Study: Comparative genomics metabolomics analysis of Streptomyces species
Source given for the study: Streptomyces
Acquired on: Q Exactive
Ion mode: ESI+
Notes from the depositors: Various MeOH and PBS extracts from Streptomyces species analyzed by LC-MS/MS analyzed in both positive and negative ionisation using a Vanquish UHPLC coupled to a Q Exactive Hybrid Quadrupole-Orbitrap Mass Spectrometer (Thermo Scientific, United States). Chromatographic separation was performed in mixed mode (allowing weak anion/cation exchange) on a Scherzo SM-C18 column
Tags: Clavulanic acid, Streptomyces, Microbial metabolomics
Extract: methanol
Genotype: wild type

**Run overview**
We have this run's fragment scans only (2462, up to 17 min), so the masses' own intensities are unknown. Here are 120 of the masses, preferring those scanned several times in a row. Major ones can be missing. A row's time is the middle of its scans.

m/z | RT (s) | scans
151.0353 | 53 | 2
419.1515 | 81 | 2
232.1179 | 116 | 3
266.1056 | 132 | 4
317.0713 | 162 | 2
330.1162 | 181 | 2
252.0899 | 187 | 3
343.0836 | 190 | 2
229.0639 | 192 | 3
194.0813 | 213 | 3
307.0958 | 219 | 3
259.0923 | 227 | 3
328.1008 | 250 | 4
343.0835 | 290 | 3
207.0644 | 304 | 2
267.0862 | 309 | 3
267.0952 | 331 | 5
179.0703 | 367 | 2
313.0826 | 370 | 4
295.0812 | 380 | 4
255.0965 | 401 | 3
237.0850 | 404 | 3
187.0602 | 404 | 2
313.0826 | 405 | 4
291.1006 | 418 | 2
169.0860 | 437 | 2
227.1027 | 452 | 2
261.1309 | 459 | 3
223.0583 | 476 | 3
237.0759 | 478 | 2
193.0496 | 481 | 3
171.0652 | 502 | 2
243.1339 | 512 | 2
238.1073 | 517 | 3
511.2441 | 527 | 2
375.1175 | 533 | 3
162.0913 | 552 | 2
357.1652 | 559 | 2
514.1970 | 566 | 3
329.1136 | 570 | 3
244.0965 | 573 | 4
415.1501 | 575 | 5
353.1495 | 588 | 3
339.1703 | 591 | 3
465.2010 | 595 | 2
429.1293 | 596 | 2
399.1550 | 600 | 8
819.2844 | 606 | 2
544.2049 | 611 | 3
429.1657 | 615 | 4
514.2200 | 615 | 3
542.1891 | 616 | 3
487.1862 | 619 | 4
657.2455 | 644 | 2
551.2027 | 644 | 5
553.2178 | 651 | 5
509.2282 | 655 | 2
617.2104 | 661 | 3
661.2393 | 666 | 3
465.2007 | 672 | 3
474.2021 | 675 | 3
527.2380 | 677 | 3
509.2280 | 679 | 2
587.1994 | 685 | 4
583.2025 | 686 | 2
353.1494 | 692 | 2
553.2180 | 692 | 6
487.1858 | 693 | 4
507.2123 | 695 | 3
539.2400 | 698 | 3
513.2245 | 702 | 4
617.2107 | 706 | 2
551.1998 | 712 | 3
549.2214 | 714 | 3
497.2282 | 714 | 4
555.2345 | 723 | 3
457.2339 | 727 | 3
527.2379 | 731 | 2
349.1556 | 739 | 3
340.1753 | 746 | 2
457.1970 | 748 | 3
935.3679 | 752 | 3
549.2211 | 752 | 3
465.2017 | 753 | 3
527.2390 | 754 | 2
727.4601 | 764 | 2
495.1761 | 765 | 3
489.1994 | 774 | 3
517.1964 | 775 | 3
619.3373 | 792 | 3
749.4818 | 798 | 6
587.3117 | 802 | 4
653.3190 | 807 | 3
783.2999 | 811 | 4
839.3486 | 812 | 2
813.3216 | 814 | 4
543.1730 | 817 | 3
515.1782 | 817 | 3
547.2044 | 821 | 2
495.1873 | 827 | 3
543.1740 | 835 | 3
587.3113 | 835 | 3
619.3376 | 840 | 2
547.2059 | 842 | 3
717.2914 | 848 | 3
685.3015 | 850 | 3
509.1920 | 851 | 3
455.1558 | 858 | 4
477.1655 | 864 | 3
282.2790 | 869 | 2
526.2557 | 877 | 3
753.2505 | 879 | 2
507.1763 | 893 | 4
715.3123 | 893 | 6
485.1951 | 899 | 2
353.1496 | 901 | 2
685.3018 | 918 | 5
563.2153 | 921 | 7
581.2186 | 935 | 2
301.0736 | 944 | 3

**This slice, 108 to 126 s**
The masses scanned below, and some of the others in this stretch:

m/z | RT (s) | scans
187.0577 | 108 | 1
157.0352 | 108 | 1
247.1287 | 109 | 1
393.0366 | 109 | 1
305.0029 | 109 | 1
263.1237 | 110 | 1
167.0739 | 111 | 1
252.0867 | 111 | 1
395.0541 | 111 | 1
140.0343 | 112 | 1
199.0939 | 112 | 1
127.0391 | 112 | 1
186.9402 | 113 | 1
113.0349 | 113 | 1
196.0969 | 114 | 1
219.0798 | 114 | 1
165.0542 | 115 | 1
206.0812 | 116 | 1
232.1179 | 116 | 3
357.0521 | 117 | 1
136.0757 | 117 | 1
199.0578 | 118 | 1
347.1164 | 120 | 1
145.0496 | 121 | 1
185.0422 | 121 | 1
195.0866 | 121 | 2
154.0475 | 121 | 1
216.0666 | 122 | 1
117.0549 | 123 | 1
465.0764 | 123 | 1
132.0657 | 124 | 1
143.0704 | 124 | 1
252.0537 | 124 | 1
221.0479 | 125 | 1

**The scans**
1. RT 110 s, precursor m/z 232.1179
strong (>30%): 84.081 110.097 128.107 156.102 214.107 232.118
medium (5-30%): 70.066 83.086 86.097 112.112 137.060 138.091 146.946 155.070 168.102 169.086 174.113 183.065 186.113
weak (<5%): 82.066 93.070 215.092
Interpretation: Likely formula C10H17NO5 ([M+H]+, ion C10H18NO5+).
Peak assignments: m/z 232.118 precursor; m/z 215.092 C10H15O5+ (loss of NH3); m/z 214.107 C10H16NO4+ (loss of H2O); m/z 186.113 C9H16NO3+ (loss of CH2O2); m/z 183.065 C9H11O4+; m/z 174.113 C8H16NO3+ (loss of C2H2O2); m/z 169.086 C9H13O3+ (loss of CH5NO2); m/z 168.102 C9H14NO2+ (loss of CH2O2 + H2O); m/z 156.102 C8H14NO2+ (loss of C2H4O3); m/z 155.070 C8H11O3+ (loss of C2H7NO2); m/z 138.091 C8H12NO+ (loss of C2H6O4); m/z 137.060 C8H9O2+; m/z 128.107 C7H14NO+ (loss of C3H4O4); m/z 112.112 C7H14N+ (loss of C3H4O5); m/z 110.097 C7H12N+ (loss of C3H6O5); m/z 93.070 C7H9+ (loss of C3H9NO5); m/z 86.097 C5H12N+ (loss of C5H6O5); m/z 84.081 C5H10N+ (loss of C5H8O5); m/z 83.086 C6H11+ (loss of C4H7NO5); m/z 82.066 C5H8N+ (loss of C5H10O5); m/z 70.066 C4H8N+ (loss of C6H10O5)

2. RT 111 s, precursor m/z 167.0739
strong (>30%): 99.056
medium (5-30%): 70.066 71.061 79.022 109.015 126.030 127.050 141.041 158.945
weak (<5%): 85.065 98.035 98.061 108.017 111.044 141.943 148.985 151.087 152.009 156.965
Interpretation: Unassigned.

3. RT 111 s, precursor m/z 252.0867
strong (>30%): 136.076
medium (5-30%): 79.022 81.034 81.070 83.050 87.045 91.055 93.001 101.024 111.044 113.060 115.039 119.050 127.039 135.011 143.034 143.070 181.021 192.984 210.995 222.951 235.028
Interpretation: Best ion formula, uncertain: C12H14NO5+. Class: Carboxylic acids and derivatives.
Peak assignments: m/z 143.070 C7H11O3+ (loss of C5H3NO2); m/z 143.034 C6H7O4+ (loss of C6H7NO); m/z 136.076 C8H10NO+ (loss of C4H4O4); m/z 127.039 C6H7O3+ (loss of C6H7NO2); m/z 119.050 C8H7O+ (loss of C4H7NO4); m/z 115.039 C5H7O3+ (loss of C7H7NO2); m/z 113.060 C6H9O2+ (loss of C6H5NO3); m/z 111.044 C6H7O2+ (loss of C6H7NO3); m/z 101.024 C4H5O3+ (loss of C8H9NO2); m/z 91.055 C7H7+ (loss of C5H7NO5); m/z 87.045 C4H7O2+ (loss of C8H7NO3); m/z 83.050 C5H7O+ (loss of C7H7NO4); m/z 81.070 C6H9+ (loss of C6H5NO5); m/z 81.034 C5H5O+ (loss of C7H9NO4)

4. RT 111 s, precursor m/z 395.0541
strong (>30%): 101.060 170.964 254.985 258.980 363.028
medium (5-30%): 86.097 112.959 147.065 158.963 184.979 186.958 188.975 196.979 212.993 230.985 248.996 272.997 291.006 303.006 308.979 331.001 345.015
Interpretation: Losses from the precursor: CH4O to 363.028, C6H10O4 to 248.996. By mass alone: 147.065 C6H11O4+, 101.060 C5H9O2+, 86.097 C5H12N+.

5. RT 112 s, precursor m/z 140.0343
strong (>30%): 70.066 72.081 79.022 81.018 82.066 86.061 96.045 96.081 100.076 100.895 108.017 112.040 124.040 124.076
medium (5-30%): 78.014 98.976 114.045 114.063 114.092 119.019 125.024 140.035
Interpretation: Best ion formula, uncertain: C6H6NO3+. Some main peaks are unassigned, so the spectrum may be mixed.

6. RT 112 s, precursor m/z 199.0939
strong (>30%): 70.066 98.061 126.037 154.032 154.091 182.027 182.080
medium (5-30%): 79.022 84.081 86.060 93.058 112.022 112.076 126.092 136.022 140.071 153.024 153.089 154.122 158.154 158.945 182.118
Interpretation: Best ion formula, uncertain: C6H11N6O2+. This scan alone may not settle the call. Some main peaks are unassigned, so the spectrum may be mixed.

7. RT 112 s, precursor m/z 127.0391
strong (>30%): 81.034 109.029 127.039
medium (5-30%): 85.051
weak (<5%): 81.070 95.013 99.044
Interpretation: Ion formula C6H7O3+; adduct and structure open.
Peak assignments: m/z 127.039 precursor; m/z 109.029 C6H5O2+ (loss of H2O); m/z 81.034 C5H5O+ (loss of CH2O2)

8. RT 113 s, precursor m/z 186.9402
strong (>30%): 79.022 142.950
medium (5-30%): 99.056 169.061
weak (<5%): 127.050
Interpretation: Losses from the precursor: CO2 to 142.950.

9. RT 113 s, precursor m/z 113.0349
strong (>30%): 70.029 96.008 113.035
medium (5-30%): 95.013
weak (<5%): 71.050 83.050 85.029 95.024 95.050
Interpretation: Likely formula C4H4N2O2 ([M+H]+, ion C4H5N2O2+). Class: Diazines.
Chance of each structure for C4H4N2O2 [M+H]+: Uracil, O=c1cc[nH]c(=O)[nH]1 (0.17); 4-iminooxazin-3-one, N=c1cco[nH]c1=O (0.05); none of these (0.78)
Peak assignments: m/z 113.035 precursor; m/z 96.008 C4H2NO2+ (loss of NH3); m/z 95.024 C4H3N2O+ (loss of H2O); m/z 70.029 C3H4NO+ (loss of HNCO)

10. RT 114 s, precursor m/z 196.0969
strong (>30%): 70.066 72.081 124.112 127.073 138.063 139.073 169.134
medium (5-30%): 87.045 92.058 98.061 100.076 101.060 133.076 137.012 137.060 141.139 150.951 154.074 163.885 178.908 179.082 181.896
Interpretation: Ion formula C10H14NO3+; adduct and structure open. This scan alone may not settle the call. Some main peaks are unassigned, so the spectrum may be mixed.

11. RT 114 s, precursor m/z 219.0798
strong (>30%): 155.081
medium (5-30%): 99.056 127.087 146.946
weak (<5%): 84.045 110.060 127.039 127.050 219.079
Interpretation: Likely formula C8H14N2O3S ([M+H]+, ion C8H15N2O3S+). Class: Carboxylic acids and derivatives.
Chance of each structure for C8H14N2O3S [M+H]+: CC1NC(=O)C(CC[S+](C)[O-])NC1=O (in silico) (0.10); none of these (0.90)
Peak assignments: m/z 219.079 precursor; m/z 155.081 C7H11N2O2+ (loss of CH4OS); m/z 127.087 C6H11N2O+ (loss of C2H4O2S); m/z 99.056 C4H7N2O+ (loss of C4H8O2S)

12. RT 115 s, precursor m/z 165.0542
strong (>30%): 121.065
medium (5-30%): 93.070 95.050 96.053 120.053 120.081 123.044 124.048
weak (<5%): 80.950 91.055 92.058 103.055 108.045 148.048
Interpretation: Ion formula C9H9O3+; adduct and structure open.
Peak assignments: m/z 123.044 C7H7O2+ (loss of C2H2O); m/z 121.065 C8H9O+ (loss of CO2); m/z 103.055 C8H7+ (loss of CH2O3); m/z 95.050 C6H7O+ (loss of C3H2O2); m/z 93.070 C7H9+ (loss of C2O3); m/z 91.055 C7H7+ (loss of C2H2O3)

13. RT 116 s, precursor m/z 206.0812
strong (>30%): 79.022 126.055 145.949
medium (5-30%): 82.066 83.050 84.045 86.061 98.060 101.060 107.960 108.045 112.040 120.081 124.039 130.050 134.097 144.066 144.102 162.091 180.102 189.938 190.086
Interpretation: Best ion formula, uncertain: C11H12NO3+. Another ion of the same compound would help confirm this.

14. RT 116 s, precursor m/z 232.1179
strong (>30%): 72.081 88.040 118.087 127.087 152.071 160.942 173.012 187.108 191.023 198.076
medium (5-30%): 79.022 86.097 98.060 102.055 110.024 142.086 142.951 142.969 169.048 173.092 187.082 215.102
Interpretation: Likely formula C10H17NO5 ([M+H]+, ion C10H18NO5+).

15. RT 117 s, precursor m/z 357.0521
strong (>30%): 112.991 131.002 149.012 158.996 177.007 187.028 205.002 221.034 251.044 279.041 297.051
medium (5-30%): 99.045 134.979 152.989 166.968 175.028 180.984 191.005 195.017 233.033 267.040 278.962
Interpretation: Likely metal adduct ion.

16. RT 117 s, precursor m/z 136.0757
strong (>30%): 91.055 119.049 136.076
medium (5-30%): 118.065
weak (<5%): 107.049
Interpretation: Ion formula C8H10NO+; adduct and structure open. Possibly formed in the source.
Peak assignments: m/z 136.076 precursor; m/z 119.049 C8H7O+ (loss of NH3); m/z 118.065 C8H8N+ (loss of H2O); m/z 91.055 C7H7+ (loss of CH3NO)

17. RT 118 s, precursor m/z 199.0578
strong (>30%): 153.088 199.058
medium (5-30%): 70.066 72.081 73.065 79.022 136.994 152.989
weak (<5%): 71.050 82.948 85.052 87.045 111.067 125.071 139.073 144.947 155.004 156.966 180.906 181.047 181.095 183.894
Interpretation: Ion formula C7H12NaO5+; adduct and structure open. Another ion of the same compound would help confirm this. Some main peaks are unassigned, so the spectrum may be mixed.

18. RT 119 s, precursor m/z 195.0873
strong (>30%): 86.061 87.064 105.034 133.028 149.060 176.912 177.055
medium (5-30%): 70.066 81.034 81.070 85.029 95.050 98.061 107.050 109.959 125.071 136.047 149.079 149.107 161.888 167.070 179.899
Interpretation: By mass alone: 125.071 C6H9N2O+, 98.061 C5H8NO+, 86.061 C4H8NO+.

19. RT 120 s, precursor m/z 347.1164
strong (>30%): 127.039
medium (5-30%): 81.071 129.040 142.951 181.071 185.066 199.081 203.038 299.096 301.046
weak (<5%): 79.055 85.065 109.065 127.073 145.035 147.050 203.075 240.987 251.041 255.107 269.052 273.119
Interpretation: By mass alone: 127.039 C6H7O3+, 81.071 C6H9+.

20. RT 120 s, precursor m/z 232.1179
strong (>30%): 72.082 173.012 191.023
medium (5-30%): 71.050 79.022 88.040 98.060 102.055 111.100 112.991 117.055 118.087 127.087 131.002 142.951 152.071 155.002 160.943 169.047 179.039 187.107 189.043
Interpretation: Best ion formula, uncertain: C10H18NO5+. Some main peaks are unassigned, so the spectrum may be mixed.

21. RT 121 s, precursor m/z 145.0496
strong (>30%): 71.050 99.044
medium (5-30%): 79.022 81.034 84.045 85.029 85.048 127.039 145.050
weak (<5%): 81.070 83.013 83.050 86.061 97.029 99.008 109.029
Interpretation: Ion formula C6H9O4+; adduct and structure open.
Peak assignments: m/z 145.050 precursor; m/z 127.039 C6H7O3+ (loss of H2O); m/z 99.044 C5H7O2+ (loss of CH2O2); m/z 85.029 C4H5O2+ (loss of C2H4O2); m/z 83.050 C5H7O+ (loss of CH2O3); m/z 81.034 C5H5O+ (loss of CH2O2 + H2O); m/z 71.050 C4H7O+ (loss of C2H2O3)

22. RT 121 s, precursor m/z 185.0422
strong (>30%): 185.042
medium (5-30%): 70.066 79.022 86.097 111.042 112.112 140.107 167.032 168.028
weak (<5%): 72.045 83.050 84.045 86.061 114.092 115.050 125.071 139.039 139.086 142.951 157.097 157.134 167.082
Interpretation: Losses from the precursor: H2O to 167.032, C2H2O3 to 111.042. By mass alone: 115.050 C4H7N2O2+, 83.050 C5H7O+.

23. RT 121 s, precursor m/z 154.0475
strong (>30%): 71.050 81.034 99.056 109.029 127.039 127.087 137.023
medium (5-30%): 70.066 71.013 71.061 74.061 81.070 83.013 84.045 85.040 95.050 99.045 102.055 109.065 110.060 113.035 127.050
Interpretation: Ion formula C5H9NNaO3+; adduct and structure open. Another ion of the same compound would help confirm this. Some main peaks are unassigned, so the spectrum may be mixed.

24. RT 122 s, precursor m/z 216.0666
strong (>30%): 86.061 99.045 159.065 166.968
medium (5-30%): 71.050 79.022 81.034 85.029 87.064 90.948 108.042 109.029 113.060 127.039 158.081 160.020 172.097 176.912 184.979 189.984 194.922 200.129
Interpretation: Best ion formula, uncertain: C7H15NNaO3S+. Another ion of the same compound would help confirm this.

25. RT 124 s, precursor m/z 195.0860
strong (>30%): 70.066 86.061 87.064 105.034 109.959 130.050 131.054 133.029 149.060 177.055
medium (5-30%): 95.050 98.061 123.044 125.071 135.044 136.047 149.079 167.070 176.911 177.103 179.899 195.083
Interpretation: By mass alone: 130.050 C5H8NO3+, 125.071 C6H9N2O+, 98.061 C5H8NO+, 95.050 C6H7O+, 86.061 C4H8NO+.

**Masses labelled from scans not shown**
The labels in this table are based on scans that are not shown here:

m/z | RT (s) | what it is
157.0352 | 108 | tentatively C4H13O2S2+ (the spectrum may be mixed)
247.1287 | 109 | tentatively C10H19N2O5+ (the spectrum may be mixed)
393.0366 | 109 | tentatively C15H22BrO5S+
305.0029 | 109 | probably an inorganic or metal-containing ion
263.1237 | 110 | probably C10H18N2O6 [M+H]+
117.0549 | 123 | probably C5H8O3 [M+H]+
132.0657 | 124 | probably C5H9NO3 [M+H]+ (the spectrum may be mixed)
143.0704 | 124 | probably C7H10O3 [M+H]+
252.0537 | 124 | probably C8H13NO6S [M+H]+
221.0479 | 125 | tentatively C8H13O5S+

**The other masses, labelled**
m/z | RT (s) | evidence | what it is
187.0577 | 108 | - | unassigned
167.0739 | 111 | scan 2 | unassigned
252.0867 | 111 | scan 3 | tentatively C12H14NO5+
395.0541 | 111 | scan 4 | unassigned
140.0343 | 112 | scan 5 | tentatively C6H6NO3+ (the spectrum may be mixed)
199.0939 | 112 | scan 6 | tentatively C6H11N6O2+ (the spectrum may be mixed)
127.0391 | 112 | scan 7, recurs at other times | C6H7O3+ (perhaps background, or a peak's tail)
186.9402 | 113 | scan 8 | unassigned
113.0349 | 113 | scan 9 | probably C4H4N2O2 [M+H]+
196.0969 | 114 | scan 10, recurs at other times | probably C10H14NO3+ (the spectrum may be mixed) (perhaps background, or a peak's tail)
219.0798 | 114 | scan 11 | probably C8H14N2O3S [M+H]+
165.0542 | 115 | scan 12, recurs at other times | C9H9O3+ (perhaps background, or a peak's tail)
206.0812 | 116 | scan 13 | tentatively C11H12NO3+
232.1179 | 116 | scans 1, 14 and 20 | probably C10H17NO5 [M+H]+
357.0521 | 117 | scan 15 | probably a metal adduct ion
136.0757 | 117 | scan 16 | C8H10NO+
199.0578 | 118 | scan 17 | probably C7H12NaO5+ (the spectrum may be mixed)
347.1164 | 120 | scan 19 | unassigned
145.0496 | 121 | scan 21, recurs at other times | C6H9O4+ (perhaps background, or a peak's tail)
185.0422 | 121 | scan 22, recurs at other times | unassigned (perhaps background, or a peak's tail)
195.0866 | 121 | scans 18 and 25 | unassigned
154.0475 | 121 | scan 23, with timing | probably [M+Na]+ of the molecule that gives 132.0657 (C5H9NO3)
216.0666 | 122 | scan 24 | tentatively C7H15NNaO3S+
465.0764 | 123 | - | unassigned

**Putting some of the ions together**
- At 124 s, 2 masses probably come from one molecule, C5H9NO3: 132.0657 [M+H]+ and 154.0475 [M+Na]+.